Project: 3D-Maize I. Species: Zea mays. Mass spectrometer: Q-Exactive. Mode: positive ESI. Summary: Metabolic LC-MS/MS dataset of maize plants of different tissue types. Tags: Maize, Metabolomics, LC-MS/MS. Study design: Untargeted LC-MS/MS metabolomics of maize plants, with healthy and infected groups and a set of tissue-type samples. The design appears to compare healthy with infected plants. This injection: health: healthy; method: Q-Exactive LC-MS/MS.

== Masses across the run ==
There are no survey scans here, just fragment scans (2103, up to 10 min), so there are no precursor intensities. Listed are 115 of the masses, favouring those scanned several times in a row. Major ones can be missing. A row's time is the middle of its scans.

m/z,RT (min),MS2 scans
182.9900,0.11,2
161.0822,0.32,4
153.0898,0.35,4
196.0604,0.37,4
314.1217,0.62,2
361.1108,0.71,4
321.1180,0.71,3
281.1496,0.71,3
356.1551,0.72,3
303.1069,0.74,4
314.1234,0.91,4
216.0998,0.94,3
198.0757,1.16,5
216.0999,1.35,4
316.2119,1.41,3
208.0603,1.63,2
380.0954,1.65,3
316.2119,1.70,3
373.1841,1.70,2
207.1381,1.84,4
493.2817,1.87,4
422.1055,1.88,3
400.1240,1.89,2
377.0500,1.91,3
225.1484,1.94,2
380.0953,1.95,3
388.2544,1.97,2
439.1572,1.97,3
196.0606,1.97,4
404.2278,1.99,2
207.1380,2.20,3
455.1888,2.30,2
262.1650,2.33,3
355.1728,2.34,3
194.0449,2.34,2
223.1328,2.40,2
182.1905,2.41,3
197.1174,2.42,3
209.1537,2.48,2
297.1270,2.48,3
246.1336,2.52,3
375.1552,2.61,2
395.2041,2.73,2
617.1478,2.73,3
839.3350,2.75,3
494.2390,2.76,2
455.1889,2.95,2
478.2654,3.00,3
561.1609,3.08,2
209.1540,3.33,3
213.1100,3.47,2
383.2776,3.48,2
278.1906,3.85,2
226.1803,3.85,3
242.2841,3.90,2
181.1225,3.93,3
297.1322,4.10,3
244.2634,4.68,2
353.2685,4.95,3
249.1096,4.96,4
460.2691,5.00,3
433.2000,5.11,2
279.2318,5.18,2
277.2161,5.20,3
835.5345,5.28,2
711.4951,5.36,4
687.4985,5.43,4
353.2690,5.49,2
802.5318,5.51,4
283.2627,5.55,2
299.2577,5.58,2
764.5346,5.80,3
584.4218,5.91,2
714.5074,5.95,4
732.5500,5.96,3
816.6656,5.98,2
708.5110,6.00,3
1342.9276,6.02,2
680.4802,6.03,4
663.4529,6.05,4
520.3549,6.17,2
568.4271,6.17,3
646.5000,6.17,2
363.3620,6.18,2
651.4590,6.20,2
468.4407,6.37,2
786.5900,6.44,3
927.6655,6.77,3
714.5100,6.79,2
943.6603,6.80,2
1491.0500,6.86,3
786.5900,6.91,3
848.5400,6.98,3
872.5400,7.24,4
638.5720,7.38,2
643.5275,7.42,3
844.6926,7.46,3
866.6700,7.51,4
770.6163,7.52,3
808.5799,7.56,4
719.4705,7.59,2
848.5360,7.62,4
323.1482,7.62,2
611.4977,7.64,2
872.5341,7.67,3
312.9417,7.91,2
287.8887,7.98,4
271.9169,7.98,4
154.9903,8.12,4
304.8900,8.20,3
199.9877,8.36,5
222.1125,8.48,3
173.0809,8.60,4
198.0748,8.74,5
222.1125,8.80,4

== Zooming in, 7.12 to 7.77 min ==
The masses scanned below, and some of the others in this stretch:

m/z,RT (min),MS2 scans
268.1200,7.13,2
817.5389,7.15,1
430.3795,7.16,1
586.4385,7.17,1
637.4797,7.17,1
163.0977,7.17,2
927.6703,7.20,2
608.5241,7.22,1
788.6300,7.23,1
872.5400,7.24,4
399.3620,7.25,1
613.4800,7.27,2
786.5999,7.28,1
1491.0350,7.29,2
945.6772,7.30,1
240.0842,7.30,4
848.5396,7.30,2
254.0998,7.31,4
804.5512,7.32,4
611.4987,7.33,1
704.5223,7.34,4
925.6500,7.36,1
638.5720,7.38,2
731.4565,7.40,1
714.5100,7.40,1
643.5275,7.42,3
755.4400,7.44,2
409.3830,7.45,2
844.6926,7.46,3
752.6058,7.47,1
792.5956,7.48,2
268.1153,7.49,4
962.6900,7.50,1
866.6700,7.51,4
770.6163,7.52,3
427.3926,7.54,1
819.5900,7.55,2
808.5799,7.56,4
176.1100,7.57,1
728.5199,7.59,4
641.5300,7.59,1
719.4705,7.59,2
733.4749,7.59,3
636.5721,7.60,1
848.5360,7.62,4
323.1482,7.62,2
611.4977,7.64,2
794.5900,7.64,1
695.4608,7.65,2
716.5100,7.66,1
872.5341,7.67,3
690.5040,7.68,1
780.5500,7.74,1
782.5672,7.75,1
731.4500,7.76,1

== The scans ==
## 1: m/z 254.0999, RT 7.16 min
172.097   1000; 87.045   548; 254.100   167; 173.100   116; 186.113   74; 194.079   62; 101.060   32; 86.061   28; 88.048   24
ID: Tentatively 2-[acetyl(2-acetyloxyethyl)amino]ethyl acetate, CC(=O)OCCN(CCOC(C)=O)C(C)=O (C10H17NO5, [M+Na]+). (p = 0.65).
Candidates for C10H17NO5 [M+Na]+, with the chance of each:
2-[acetyl(2-acetyloxyethyl)amino]ethyl acetate, CC(=O)OCCN(CCOC(C)=O)C(C)=O 0.65
not listed 0.35

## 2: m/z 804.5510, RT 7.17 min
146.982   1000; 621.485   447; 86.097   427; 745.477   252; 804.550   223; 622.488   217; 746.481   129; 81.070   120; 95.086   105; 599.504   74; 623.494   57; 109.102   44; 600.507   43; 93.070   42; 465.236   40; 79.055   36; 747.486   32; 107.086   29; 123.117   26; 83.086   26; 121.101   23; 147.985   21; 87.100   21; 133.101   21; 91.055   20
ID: A weak lead: PC 36:4, C44H80NO8P, [M+Na]+. (p = 0.60)

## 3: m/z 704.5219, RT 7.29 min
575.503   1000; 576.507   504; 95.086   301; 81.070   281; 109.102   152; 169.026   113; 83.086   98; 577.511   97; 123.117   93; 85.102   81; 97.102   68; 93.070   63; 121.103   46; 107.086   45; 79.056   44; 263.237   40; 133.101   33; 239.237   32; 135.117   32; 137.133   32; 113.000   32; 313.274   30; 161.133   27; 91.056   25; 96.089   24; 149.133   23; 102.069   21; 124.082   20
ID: Composition C38H75NO8P+; not identified further. (p = 1.00) Class: Glycerophospholipids.

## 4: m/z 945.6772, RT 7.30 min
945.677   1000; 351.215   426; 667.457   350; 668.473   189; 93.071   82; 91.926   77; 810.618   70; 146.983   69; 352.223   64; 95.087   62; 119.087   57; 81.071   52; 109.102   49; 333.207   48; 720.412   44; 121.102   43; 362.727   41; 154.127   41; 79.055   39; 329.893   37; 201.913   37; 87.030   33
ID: By mass alone: 121.102 C9H13+, 109.102 C8H13+, 95.087 C7H11+. No confident formula. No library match.

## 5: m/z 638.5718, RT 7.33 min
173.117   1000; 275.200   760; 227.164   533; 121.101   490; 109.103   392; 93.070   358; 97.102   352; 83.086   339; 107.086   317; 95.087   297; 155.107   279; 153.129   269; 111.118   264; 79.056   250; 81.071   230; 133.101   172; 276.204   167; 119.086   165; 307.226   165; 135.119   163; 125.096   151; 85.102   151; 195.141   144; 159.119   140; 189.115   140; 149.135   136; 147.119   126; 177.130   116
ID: By mass alone: 121.101 C9H13+, 107.086 C8H11+, 97.102 C7H13+, 93.070 C7H9+, 83.086 C6H11+. No confident formula. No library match.

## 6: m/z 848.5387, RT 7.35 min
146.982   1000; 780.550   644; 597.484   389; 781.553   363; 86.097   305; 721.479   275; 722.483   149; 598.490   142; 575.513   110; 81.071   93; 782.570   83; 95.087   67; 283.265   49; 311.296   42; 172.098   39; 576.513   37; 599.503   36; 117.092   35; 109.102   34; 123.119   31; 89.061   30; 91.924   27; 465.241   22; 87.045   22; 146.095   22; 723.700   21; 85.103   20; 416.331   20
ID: Best ion formula, uncertain: C45H80NNaO10P+. This ion alone may not settle the call. (p = 0.67)

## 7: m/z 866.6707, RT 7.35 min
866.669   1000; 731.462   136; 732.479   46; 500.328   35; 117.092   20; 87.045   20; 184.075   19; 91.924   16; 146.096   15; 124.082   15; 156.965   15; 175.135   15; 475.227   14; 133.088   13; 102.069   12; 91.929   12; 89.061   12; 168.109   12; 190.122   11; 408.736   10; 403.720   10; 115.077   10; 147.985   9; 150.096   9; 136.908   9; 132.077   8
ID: Best ion formula, uncertain: C48H93NNaO10+. This scan alone may not settle the call.

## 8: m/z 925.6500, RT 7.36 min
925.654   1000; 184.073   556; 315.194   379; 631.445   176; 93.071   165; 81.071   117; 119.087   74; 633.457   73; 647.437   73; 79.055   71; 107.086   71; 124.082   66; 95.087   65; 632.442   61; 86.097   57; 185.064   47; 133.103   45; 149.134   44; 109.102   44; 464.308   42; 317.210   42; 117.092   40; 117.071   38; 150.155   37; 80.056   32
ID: By mass alone: 119.087 C9H11+, 109.102 C8H13+, 107.086 C8H11+, 86.097 C5H12N+, 81.071 C6H9+. No confident formula. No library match.

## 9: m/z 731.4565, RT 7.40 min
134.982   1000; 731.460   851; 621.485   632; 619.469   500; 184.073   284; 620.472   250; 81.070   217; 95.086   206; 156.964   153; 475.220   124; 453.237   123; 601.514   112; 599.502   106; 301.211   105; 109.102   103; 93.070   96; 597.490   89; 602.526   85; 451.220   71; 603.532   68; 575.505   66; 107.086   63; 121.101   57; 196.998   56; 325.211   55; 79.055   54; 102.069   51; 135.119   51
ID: By mass alone: 109.102 C8H13+, 107.086 C8H11+, 95.086 C7H11+, 93.070 C7H9+, 81.070 C6H9+. No confident formula. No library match.

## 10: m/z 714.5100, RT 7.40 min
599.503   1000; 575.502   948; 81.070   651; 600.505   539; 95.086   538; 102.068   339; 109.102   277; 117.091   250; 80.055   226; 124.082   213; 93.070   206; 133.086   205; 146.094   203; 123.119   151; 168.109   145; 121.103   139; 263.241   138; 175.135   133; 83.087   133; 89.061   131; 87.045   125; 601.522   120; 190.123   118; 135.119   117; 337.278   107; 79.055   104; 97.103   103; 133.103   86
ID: Best ion formula, uncertain: C39H73NO8P+. This scan alone may not settle the call.

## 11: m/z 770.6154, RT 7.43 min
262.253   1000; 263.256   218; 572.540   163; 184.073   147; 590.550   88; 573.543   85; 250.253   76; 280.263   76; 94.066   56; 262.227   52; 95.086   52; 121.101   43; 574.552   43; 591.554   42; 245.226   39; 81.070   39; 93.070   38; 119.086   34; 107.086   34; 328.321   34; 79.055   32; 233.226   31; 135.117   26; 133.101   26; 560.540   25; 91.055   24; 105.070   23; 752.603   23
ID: Composition C44H84NO9+; not identified further.

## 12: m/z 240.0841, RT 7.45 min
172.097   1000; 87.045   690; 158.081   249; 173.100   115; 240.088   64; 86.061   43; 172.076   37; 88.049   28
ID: Likely formula C9H15NO5 ([M+Na]+, ion C9H15NNaO5+). (p = 0.89) Class: Carboxylic acids and derivatives. This ion alone may not settle the call.

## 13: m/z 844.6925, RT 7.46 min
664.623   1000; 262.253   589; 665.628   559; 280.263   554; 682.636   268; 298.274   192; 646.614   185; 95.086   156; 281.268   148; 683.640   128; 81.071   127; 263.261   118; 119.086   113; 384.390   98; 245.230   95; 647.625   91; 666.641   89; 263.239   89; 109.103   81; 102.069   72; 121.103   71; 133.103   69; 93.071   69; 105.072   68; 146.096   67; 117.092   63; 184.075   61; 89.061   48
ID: Composition C48H94NO10+; not identified further. (p = 0.97)

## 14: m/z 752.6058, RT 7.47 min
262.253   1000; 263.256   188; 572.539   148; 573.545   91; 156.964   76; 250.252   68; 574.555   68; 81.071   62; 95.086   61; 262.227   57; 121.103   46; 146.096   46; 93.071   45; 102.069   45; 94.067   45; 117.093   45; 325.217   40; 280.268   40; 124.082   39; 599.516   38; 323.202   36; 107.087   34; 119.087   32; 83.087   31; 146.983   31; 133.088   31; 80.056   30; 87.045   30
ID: Best ion formula, uncertain: C44H82NO8+. This scan alone may not settle the call.

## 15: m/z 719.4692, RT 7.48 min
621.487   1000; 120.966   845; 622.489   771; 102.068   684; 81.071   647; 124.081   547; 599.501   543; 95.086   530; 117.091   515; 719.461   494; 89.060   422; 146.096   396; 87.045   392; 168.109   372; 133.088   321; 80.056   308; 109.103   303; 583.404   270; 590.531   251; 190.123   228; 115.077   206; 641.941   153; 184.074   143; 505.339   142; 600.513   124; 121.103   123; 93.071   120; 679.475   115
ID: By mass alone: 117.091 C6H13O2+, 95.086 C7H11+, 89.060 C4H9O2+, 81.071 C6H9+. Possible markers: 89.060 (polyethylene glycol unit). No confident formula. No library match.

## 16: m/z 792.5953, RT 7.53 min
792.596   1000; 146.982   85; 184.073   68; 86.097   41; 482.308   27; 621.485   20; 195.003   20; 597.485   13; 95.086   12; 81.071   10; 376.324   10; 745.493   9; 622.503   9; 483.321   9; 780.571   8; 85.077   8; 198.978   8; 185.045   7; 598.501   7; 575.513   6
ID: By mass alone: 95.086 C7H11+, 86.097 C5H12N+. No confident formula. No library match.

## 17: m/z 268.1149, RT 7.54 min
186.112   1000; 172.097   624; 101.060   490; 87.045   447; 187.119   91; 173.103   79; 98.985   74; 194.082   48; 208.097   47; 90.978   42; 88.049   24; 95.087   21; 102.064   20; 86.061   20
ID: Best ion formula, uncertain: C11H19NNaO5+. This ion alone may not settle the call. (p = 0.69)

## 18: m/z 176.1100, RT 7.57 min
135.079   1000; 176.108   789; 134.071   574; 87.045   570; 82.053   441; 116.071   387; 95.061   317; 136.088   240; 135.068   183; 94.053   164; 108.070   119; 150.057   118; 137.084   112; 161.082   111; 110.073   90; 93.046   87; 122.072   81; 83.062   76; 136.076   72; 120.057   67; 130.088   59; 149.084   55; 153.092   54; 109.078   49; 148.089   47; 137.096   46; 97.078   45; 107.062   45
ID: Likely formula C11H13NO ([M+H]+, ion C11H14NO+).

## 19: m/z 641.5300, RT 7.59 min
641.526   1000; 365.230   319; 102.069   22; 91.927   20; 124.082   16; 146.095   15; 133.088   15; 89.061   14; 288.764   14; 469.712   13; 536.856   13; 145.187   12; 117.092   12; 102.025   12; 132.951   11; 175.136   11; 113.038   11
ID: Best ion formula, uncertain: C43H70NaO2+. This ion alone may not settle the call.

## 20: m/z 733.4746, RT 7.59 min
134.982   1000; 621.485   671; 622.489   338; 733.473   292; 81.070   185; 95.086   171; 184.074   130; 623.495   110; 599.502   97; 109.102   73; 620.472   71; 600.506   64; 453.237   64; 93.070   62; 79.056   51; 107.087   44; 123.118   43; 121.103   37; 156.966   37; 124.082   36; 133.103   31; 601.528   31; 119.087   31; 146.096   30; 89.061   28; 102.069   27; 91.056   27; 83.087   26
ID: Tentatively CCCCCC=CCC=CCCCCCCCC(=O)OCC(COP(=O)(O)OC)OC(=O)CCCCCCCC=CCC=CCCCCC or a related isomer (C40H71O8P, [M+Na]+). This scan alone may not settle the call. (p = 0.51)

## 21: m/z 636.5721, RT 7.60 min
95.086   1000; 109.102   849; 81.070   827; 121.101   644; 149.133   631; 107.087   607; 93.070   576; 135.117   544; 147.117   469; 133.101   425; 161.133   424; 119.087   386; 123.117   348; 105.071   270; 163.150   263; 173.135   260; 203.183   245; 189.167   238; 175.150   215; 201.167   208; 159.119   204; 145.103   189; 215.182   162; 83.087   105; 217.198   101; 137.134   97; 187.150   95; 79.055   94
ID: Likely formula C43H70O2 ([M+NH4]+, ion C43H74NO2+). (p = 0.75)

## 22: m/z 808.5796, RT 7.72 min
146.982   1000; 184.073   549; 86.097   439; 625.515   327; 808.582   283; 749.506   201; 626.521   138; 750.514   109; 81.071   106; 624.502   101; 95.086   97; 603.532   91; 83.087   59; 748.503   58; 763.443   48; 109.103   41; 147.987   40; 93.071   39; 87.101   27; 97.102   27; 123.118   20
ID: Best ion formula, uncertain: C44H84NNaO8P+. (p = 0.77) Class: Glycerophospholipids.

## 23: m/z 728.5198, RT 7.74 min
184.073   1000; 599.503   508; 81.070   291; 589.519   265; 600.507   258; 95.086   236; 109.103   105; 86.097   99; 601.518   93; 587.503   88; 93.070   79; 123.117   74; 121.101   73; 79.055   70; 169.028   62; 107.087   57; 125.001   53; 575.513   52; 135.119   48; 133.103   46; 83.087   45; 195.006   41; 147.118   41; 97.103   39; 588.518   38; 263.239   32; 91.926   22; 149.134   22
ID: Best ion formula, uncertain: C40H75NO8P+. (p = 0.58)

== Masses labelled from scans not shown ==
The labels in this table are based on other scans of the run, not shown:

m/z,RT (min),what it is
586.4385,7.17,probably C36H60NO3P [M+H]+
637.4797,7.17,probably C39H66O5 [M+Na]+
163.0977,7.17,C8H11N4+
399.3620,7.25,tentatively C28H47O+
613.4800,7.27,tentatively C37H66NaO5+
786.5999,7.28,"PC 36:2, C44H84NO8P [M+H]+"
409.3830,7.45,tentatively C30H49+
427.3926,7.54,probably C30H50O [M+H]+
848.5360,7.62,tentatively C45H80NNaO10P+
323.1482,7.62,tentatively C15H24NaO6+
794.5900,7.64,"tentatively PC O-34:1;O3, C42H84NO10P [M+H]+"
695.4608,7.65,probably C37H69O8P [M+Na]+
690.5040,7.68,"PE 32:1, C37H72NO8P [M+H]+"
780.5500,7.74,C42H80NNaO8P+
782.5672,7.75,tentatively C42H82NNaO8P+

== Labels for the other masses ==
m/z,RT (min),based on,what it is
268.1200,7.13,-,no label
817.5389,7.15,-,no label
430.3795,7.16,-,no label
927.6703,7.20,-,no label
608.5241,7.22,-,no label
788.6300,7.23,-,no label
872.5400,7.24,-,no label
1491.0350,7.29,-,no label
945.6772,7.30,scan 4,no label
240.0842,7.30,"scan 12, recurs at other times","probably C9H15NO5 [M+Na]+ (perhaps background, or a peak's tail)"
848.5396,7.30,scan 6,tentatively C45H80NNaO10P+
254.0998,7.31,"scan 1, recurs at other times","tentatively 2-[acetyl(2-acetyloxyethyl)amino]ethyl acetate, C10H17NO5 [M+Na]+, usually a lab contaminant (perhaps background, or a peak's tail)"
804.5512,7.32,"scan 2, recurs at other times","tentatively PC 36:4, C44H80NO8P [M+Na]+ (perhaps background, or a peak's tail)"
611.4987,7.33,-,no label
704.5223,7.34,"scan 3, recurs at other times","C38H75NO8P+ (perhaps background, or a peak's tail)"
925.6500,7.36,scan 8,no label
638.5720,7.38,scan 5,no label
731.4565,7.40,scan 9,no label
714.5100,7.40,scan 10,tentatively C39H73NO8P+
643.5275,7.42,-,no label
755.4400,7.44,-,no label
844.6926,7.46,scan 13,C48H94NO10+
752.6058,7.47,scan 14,tentatively C44H82NO8+
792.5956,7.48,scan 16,no label
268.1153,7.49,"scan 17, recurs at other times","tentatively C11H19NNaO5+ (perhaps background, or a peak's tail)"
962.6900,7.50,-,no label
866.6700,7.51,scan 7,tentatively C48H93NNaO10+
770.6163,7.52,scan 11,probably C44H84NO9+
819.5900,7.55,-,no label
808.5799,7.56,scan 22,tentatively C44H84NNaO8P+
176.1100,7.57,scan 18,probably C11H13NO [M+H]+
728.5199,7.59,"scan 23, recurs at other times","tentatively C40H75NO8P+ (perhaps background, or a peak's tail)"
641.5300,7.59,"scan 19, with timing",probably [M+Na]+ of the molecule that gives 636.5721 (C43H70O2)
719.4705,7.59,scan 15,no label
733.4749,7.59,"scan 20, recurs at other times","tentatively CCCCCC=CCC=CCCCCCCCC(=O)OCC(COP(=O)(O)OC)OC(=O)CCCCCCCC=CCC=CCCCCC or an isomer, C40H71O8P [M+Na]+ (perhaps background, or a peak's tail)"
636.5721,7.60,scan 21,probably C43H70O2 [M+NH4]+
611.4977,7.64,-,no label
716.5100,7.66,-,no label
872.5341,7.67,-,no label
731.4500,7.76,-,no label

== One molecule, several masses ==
- At 7.60 min, 2 masses probably come from one molecule, C43H70O2: 636.5721 [M+NH4]+ and 641.5300 [M+Na]+.